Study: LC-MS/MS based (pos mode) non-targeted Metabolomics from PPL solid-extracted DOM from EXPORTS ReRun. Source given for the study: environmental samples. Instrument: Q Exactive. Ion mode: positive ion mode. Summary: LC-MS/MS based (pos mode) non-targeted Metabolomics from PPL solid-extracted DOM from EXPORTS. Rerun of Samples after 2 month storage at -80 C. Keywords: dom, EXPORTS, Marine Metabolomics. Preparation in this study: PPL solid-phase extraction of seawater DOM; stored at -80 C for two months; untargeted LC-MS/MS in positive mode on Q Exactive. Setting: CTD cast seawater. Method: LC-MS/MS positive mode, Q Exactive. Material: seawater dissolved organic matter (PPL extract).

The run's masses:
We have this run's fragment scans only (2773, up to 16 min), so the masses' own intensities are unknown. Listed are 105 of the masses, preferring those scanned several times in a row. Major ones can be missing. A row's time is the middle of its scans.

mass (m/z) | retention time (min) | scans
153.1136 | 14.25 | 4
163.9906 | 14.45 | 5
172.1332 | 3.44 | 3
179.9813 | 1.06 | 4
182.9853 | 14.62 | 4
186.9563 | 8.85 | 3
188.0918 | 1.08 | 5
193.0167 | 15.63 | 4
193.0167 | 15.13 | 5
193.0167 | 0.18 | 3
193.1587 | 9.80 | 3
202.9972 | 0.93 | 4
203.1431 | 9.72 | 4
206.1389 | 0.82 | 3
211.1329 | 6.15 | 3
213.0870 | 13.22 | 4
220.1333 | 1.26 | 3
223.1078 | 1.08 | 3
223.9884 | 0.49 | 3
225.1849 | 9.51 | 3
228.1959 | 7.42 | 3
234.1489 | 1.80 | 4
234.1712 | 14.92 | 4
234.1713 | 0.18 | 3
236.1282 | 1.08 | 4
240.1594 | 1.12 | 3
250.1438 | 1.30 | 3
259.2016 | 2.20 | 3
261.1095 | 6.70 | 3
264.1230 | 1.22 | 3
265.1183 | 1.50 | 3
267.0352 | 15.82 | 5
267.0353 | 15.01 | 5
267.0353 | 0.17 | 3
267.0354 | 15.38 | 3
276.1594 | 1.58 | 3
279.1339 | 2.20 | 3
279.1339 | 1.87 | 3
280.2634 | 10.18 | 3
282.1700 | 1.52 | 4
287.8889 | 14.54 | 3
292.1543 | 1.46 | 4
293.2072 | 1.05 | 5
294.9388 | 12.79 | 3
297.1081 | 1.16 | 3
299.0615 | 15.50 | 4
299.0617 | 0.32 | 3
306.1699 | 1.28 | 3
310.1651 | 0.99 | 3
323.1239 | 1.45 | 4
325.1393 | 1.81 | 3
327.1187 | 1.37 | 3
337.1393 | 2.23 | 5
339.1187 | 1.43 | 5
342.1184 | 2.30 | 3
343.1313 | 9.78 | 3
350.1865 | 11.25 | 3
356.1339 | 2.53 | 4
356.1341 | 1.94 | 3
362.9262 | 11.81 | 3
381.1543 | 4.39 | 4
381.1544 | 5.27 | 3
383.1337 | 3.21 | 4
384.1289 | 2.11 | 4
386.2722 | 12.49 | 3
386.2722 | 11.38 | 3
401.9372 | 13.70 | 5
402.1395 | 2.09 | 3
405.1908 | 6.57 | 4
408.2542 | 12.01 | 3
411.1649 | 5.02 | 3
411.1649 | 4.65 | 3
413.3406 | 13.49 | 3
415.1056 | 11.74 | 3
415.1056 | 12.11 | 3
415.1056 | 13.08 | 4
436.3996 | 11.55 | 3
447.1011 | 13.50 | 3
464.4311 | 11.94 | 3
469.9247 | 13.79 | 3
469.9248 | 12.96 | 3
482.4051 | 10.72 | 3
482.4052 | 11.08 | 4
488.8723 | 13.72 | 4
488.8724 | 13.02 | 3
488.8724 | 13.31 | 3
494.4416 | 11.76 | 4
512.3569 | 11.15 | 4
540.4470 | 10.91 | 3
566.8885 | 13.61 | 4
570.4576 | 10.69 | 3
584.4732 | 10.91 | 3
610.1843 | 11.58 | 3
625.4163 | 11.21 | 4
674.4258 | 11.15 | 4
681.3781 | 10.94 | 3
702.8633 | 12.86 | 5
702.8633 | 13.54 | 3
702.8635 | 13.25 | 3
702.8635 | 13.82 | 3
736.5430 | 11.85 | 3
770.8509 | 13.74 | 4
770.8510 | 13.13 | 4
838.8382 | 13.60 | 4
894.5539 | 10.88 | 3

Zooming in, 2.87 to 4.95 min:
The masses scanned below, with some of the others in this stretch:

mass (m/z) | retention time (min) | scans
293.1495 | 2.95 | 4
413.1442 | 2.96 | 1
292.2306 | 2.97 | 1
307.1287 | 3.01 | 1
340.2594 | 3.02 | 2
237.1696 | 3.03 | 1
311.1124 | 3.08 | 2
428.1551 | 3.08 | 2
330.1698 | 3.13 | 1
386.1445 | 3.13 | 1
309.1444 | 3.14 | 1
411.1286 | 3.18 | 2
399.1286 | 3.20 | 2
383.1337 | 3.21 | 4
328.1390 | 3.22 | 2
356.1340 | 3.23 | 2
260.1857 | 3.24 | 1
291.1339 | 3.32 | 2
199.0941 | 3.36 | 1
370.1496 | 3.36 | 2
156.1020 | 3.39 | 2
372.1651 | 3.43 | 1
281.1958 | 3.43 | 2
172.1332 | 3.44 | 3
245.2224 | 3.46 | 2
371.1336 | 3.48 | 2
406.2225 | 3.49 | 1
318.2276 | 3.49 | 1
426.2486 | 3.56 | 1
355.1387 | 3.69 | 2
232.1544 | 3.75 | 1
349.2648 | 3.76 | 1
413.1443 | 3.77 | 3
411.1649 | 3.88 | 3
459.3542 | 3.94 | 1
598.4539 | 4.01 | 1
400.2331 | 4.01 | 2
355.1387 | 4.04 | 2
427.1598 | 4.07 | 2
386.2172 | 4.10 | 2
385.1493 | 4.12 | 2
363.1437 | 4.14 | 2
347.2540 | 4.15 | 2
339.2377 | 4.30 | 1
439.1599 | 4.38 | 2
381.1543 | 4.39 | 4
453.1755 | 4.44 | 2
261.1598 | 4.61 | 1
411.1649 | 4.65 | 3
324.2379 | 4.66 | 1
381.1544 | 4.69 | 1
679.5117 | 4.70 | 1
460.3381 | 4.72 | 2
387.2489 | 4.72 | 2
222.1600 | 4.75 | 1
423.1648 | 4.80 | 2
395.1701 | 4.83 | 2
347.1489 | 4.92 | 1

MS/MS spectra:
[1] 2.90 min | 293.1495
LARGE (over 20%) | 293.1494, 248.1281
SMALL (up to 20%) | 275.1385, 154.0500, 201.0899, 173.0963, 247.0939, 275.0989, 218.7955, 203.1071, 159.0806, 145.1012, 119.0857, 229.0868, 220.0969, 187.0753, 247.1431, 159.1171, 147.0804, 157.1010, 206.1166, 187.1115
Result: The ion is C15H21N2O4+. A better scan would help confirm this.
Chance of each structure for C15H20N2O4 [M+H]+:
- Bripiodionen, CC(C)C1OC(=C2C(=O)C(CC(N)=O)N=C2O)C=CC1C: 15%
- Epiderstatin, CC1CC(C)C(O)=NC1=CC(=O)CC1CC(=O)N=C(O)C1: 11%
- CC1CC(C)C(O)=C(C(=N)CC2CC(=O)NC(=O)C2)C1=O: 3%
- other: 71%
Annotated peaks:
- m/z 119.0857 C9H11+
- m/z 145.1012 C11H13+
- m/z 147.0804 C10H11O+
- m/z 154.0500 C7H8NO3+
- m/z 157.1010 C12H13+
- m/z 159.0806 C11H11O+
- m/z 159.1171 C12H15+
- m/z 173.0963 C12H13O+
- m/z 187.0753 C12H11O2+
- m/z 187.1115 C13H15O+
- m/z 203.1071 C13H15O2+
- m/z 220.0969 C12H14NO3+
- m/z 229.0868 C14H13O3+
- m/z 248.1281 C14H18NO3+
- m/z 293.1494 C15H21N2O4+ (precursor)

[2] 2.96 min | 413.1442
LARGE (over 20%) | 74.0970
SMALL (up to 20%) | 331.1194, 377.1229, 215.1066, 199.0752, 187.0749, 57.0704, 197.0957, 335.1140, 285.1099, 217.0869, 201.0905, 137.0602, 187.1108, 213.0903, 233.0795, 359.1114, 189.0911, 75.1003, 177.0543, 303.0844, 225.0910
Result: Tentative composition C19H25O10+. A better scan would help confirm this. Some main peaks are unassigned, so the spectrum may be mixed.

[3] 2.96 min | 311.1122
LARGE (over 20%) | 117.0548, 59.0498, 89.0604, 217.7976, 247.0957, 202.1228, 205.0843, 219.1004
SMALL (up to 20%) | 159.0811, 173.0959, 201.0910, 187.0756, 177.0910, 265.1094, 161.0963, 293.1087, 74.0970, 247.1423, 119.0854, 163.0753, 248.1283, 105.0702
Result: Likely formula C15H18O7 ([M+H]+, ion C15H19O7+).
Annotated peaks:
- m/z 59.0498 C3H7O+
- m/z 89.0604 C4H9O2+
- m/z 105.0702 C8H9+
- m/z 117.0548 C5H9O3+
- m/z 119.0854 C9H11+
- m/z 159.0811 C11H11O+
- m/z 161.0963 C11H13O+
- m/z 163.0753 C10H11O2+
- m/z 173.0959 C12H13O+
- m/z 177.0910 C11H13O2+
- m/z 187.0756 C12H11O2+
- m/z 201.0910 C13H13O2+

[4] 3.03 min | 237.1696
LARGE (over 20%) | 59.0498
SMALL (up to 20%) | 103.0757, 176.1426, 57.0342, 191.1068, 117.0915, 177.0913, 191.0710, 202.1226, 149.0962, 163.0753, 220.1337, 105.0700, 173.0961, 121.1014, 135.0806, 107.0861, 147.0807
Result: Likely formula C11H24O5 ([M+H]+, ion C11H25O5+). Class: Organooxygen compounds.
Annotated peaks:
- m/z 57.0342 C3H5O+
- m/z 59.0498 C3H7O+
- m/z 103.0757 C5H11O2+
- m/z 117.0915 C6H13O2+

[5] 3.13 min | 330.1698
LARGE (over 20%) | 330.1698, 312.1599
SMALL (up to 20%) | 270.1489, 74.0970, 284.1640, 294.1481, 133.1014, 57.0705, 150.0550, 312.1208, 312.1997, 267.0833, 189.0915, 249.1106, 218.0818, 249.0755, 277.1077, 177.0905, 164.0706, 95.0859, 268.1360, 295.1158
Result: The ion is C19H24NO4+.
Annotated peaks:
- m/z 57.0705 C4H9+
- m/z 74.0970 C4H12N+
- m/z 95.0859 C7H11+
- m/z 133.1014 C10H13+
- m/z 150.0550 C8H8NO2+
- m/z 164.0706 C9H10NO2+
- m/z 189.0915 C12H13O2+
- m/z 218.0818 C12H12NO3+
- m/z 270.1489 C17H20NO2+
- m/z 312.1599 C19H22NO3+
- m/z 330.1698 C19H24NO4+ (precursor)

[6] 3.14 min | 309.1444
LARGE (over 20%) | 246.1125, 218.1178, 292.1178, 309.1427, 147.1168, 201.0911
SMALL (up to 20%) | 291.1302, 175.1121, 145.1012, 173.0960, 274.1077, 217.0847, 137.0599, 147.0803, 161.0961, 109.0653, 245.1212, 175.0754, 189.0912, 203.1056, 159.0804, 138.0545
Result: The ion is C15H21N2O5+.
Annotated peaks:
- m/z 109.0653 C7H9O+
- m/z 137.0599 C8H9O2+
- m/z 138.0545 C7H8NO2+
- m/z 145.1012 C11H13+
- m/z 147.0803 C10H11O+
- m/z 147.1168 C11H15+
- m/z 159.0804 C11H11O+
- m/z 161.0961 C11H13O+
- m/z 173.0960 C12H13O+
- m/z 175.0754 C11H11O2+
- m/z 175.1121 C12H15O+
- m/z 189.0912 C12H13O2+
- m/z 201.0911 C13H13O2+
- m/z 218.1178 C13H16NO2+
- m/z 246.1125 C14H16NO3+
- m/z 274.1077 C15H16NO4+
- m/z 309.1427 C15H21N2O5+ (precursor)

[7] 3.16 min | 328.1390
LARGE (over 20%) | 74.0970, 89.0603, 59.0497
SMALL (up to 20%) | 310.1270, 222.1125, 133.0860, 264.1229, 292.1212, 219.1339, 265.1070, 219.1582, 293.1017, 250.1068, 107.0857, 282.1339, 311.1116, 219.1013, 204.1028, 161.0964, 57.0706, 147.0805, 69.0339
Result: The ion is C15H22NO7+.
Annotated peaks:
- m/z 57.0706 C4H9+
- m/z 59.0497 C3H7O+
- m/z 69.0339 C4H5O+
- m/z 89.0603 C4H9O2+
- m/z 107.0857 C8H11+
- m/z 133.0860 C6H13O3+
- m/z 147.0805 C10H11O+
- m/z 161.0964 C11H13O+
- m/z 204.1028 C12H14NO2+
- m/z 219.1013 C13H15O3+
- m/z 222.1125 C12H16NO3+
- m/z 264.1229 C14H18NO4+
- m/z 265.1070 C14H17O5+
- m/z 282.1339 C14H20NO5+

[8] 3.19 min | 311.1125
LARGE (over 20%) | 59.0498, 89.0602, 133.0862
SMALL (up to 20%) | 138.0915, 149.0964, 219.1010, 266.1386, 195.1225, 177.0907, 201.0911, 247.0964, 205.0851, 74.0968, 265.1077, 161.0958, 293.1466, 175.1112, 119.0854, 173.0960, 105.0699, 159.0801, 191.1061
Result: Likely formula C15H18O7 ([M+H]+, ion C15H19O7+).
Annotated peaks:
- m/z 59.0498 C3H7O+
- m/z 89.0602 C4H9O2+
- m/z 105.0699 C8H9+
- m/z 119.0854 C9H11+
- m/z 133.0862 C6H13O3+
- m/z 149.0964 C10H13O+
- m/z 159.0801 C11H11O+
- m/z 161.0958 C11H13O+
- m/z 173.0960 C12H13O+
- m/z 177.0907 C11H13O2+
- m/z 201.0911 C13H13O2+
- m/z 247.0964 C14H15O4+
- m/z 265.1077 C14H17O5+

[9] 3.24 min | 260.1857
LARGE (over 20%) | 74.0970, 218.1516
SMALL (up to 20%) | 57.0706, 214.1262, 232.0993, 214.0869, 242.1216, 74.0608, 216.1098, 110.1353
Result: Tentative composition C13H26NO4+.
Annotated peaks:
- m/z 57.0706 C4H9+
- m/z 74.0608 C3H8NO+
- m/z 74.0970 C4H12N+

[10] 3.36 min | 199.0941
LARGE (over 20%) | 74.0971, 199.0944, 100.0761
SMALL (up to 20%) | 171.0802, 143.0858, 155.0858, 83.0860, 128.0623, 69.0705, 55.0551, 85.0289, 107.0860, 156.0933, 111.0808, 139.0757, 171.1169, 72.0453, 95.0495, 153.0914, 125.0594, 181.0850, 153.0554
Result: Small ions: 83.0860 C6H11+, 69.0705 C5H9+. No formula scored well. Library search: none.

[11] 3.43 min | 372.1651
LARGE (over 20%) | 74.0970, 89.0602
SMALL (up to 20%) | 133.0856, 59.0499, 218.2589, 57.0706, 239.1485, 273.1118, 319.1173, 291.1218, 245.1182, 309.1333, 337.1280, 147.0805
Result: The ion is C17H26NO8+.
Annotated peaks:
- m/z 57.0706 C4H9+
- m/z 59.0499 C3H7O+
- m/z 89.0602 C4H9O2+
- m/z 133.0856 C6H13O3+

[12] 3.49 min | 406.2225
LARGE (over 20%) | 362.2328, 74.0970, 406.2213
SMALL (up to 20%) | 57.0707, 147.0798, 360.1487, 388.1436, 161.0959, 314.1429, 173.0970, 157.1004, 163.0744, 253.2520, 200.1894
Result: Neutral losses: CO2 to 362.2328. Small ions: 74.0970 C4H12N+. No formula scored well. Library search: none.

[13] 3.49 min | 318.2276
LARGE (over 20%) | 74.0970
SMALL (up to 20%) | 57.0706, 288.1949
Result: Tentative composition C16H32NO5+.
Annotated peaks:
- m/z 57.0706 C4H9+
- m/z 74.0970 C4H12N+

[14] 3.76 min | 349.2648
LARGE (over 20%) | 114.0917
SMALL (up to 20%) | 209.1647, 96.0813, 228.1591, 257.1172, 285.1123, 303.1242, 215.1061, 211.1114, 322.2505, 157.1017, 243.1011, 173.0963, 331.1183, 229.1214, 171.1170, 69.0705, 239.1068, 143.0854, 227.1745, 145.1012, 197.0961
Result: Small ions: 171.1170 C13H15+, 157.1017 C12H13+, 114.0917 C6H12NO+, 96.0813 C6H10N+, 69.0705 C5H9+. No formula scored well. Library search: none.

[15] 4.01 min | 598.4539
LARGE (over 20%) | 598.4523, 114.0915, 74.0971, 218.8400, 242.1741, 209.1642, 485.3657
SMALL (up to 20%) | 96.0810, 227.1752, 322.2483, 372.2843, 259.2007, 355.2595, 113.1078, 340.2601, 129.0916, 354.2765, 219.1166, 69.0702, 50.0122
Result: Likely formula C31H59N5O6 ([M+H]+, ion C31H60N5O6+). A better scan would help confirm this.
Chance of each structure for C31H59N5O6 [M+H]+:
- COC(=O)CCCCCNC(=O)CCCCCNC(=O)CCCCCNC(=O)CCCCCNC(=O)CCCCCN (in silico): 16%
- other: 84%
Annotated peaks:
- m/z 69.0702 C5H9+
- m/z 74.0971 C4H12N+
- m/z 96.0810 C6H10N+
- m/z 113.1078 C6H13N2+
- m/z 114.0915 C6H12NO+
- m/z 129.0916 C7H13O2+
- m/z 209.1642 C10H19N5+•
- m/z 219.1166 C17H15+
- m/z 227.1752 C12H23N2O2+
- m/z 340.2601 C18H34N3O3+
- m/z 354.2765 C19H36N3O3+
- m/z 355.2595 C19H35N2O4+
- m/z 598.4523 C31H60N5O6+ (precursor)

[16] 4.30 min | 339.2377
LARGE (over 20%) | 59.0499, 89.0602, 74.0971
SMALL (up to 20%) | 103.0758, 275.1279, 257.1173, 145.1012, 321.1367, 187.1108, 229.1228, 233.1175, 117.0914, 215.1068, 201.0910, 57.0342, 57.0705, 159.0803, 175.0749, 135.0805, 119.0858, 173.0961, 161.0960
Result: Likely formula C16H34O7 ([M+H]+, ion C16H35O7+).
Annotated peaks:
- m/z 57.0342 C3H5O+
- m/z 57.0705 C4H9+
- m/z 59.0499 C3H7O+
- m/z 89.0602 C4H9O2+
- m/z 103.0758 C5H11O2+
- m/z 117.0914 C6H13O2+
- m/z 119.0858 C9H11+
- m/z 135.0805 C9H11O+
- m/z 145.1012 C11H13+
- m/z 159.0803 C11H11O+
- m/z 161.0960 C11H13O+
- m/z 173.0961 C12H13O+

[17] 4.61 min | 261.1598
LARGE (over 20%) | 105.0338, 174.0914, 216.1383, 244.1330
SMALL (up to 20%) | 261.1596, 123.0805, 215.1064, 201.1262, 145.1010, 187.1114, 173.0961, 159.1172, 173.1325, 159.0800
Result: Likely formula C15H20N2O2 ([M+H]+, ion C15H21N2O2+).
Annotated peaks:
- m/z 105.0338 C7H5O+
- m/z 123.0805 C8H11O+
- m/z 145.1010 C11H13+
- m/z 174.0914 C11H12NO+
- m/z 187.1114 C13H15O+
- m/z 215.1064 C14H15O2+
- m/z 216.1383 C14H18NO+
- m/z 244.1330 C15H18NO2+
- m/z 261.1596 C15H21N2O2+ (precursor)

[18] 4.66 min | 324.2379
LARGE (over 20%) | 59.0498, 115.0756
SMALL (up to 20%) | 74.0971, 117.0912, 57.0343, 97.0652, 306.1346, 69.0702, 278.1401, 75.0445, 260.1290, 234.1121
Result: Likely formula C15H30O6 ([M+NH4]+, ion C15H34NO6+).
Annotated peaks:
- m/z 57.0343 C3H5O+
- m/z 59.0498 C3H7O+
- m/z 69.0702 C5H9+
- m/z 97.0652 C6H9O+
- m/z 115.0756 C6H11O2+
- m/z 117.0912 C6H13O2+

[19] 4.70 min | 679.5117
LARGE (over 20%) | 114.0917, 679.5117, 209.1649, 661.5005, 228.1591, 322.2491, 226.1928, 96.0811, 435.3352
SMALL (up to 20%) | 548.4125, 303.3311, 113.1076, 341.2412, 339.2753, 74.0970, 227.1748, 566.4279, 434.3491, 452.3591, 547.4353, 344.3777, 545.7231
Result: The ion is C36H67N6O6+. Class: Lactams.
Annotated peaks:
- m/z 74.0970 C4H12N+
- m/z 96.0811 C6H10N+
- m/z 113.1076 C6H13N2+
- m/z 114.0917 C6H12NO+
- m/z 209.1649 C12H21N2O+
- m/z 226.1928 C12H24N3O+
- m/z 322.2491 C18H32N3O2+
- m/z 341.2412 C13H33N4O6+
- m/z 435.3352 C24H43N4O3+
- m/z 547.4353 C30H55N6O3+
- m/z 566.4279 C30H56N5O5+
- m/z 679.5117 C36H67N6O6+ (precursor)

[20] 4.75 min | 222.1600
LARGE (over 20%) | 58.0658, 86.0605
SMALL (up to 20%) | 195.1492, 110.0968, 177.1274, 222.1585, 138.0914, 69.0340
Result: The ion is C12H20N3O+.
Annotated peaks:
- m/z 58.0658 C3H8N+
- m/z 69.0340 C4H5O+
- m/z 86.0605 C4H8NO+
- m/z 110.0968 C7H12N+
- m/z 138.0914 C8H12NO+
- m/z 195.1492 C11H19N2O+
- m/z 222.1585 C12H20N3O+ (precursor)

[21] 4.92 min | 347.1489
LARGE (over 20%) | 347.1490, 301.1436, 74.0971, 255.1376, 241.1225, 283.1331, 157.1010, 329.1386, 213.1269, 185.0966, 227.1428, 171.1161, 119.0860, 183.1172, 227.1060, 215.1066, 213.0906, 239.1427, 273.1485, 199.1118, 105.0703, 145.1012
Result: Likely formula C19H22O6 ([M+H]+, ion C19H23O6+).
Annotated peaks:
- m/z 105.0703 C8H9+
- m/z 119.0860 C9H11+
- m/z 145.1012 C11H13+
- m/z 157.1010 C12H13+
- m/z 183.1172 C14H15+
- m/z 185.0966 C13H13O+
- m/z 199.1118 C14H15O+
- m/z 215.1066 C14H15O2+
- m/z 227.1428 C16H19O+
- m/z 241.1225 C16H17O2+
- m/z 273.1485 C17H21O3+
- m/z 283.1331 C18H19O3+
- m/z 301.1436 C18H21O4+
- m/z 329.1386 C19H21O5+
- m/z 347.1490 C19H23O6+ (precursor)

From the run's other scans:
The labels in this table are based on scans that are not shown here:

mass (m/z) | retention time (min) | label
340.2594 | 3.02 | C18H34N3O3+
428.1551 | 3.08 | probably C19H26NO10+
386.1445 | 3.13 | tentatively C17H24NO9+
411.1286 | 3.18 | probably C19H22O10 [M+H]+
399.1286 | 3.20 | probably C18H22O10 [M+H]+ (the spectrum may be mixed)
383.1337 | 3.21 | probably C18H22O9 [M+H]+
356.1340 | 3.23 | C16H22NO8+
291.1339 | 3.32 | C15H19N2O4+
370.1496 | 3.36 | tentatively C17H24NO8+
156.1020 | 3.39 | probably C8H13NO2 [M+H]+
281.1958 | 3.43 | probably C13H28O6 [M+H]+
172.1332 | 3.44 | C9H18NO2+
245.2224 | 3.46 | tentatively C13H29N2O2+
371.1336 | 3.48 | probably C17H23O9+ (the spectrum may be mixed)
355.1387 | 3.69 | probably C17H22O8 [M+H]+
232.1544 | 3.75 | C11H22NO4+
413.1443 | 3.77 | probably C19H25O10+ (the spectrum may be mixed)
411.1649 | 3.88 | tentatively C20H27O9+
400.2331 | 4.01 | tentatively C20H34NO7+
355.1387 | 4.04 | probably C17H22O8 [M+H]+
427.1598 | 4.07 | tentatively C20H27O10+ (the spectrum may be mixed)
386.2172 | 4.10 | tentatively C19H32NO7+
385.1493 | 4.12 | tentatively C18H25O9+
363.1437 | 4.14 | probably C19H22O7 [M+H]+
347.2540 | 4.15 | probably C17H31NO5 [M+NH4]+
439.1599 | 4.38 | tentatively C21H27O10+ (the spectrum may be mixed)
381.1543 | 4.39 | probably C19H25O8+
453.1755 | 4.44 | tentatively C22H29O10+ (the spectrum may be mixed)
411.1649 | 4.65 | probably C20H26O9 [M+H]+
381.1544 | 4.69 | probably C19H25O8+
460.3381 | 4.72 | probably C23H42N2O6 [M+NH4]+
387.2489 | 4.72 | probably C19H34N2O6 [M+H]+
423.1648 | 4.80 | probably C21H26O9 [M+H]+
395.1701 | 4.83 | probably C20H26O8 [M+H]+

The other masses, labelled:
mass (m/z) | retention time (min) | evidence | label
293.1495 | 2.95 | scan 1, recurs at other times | probably C15H21N2O4+ (perhaps background, or a peak's tail)
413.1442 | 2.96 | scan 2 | tentatively C19H25O10+ (the spectrum may be mixed)
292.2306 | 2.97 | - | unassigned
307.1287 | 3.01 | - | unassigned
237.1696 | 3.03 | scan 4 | probably C11H24O5 [M+H]+
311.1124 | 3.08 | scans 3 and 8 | probably C15H18O7 [M+H]+
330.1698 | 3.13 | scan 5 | C19H24NO4+
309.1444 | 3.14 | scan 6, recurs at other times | C15H21N2O5+ (perhaps background, or a peak's tail)
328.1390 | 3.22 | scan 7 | C15H22NO7+
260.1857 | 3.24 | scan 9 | tentatively C13H26NO4+
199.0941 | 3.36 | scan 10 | unassigned
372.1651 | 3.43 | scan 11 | C17H26NO8+
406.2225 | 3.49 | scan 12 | unassigned
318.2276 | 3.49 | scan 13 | tentatively C16H32NO5+
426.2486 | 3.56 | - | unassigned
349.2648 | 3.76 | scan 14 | unassigned
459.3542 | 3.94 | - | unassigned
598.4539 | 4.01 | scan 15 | probably C31H59N5O6 [M+H]+
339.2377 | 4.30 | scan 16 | probably C16H34O7 [M+H]+
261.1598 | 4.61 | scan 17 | probably C15H20N2O2 [M+H]+
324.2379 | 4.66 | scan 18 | probably C15H30O6 [M+NH4]+
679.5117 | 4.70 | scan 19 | C36H67N6O6+
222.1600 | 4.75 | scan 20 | C12H20N3O+
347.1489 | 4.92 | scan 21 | probably C19H22O6 [M+H]+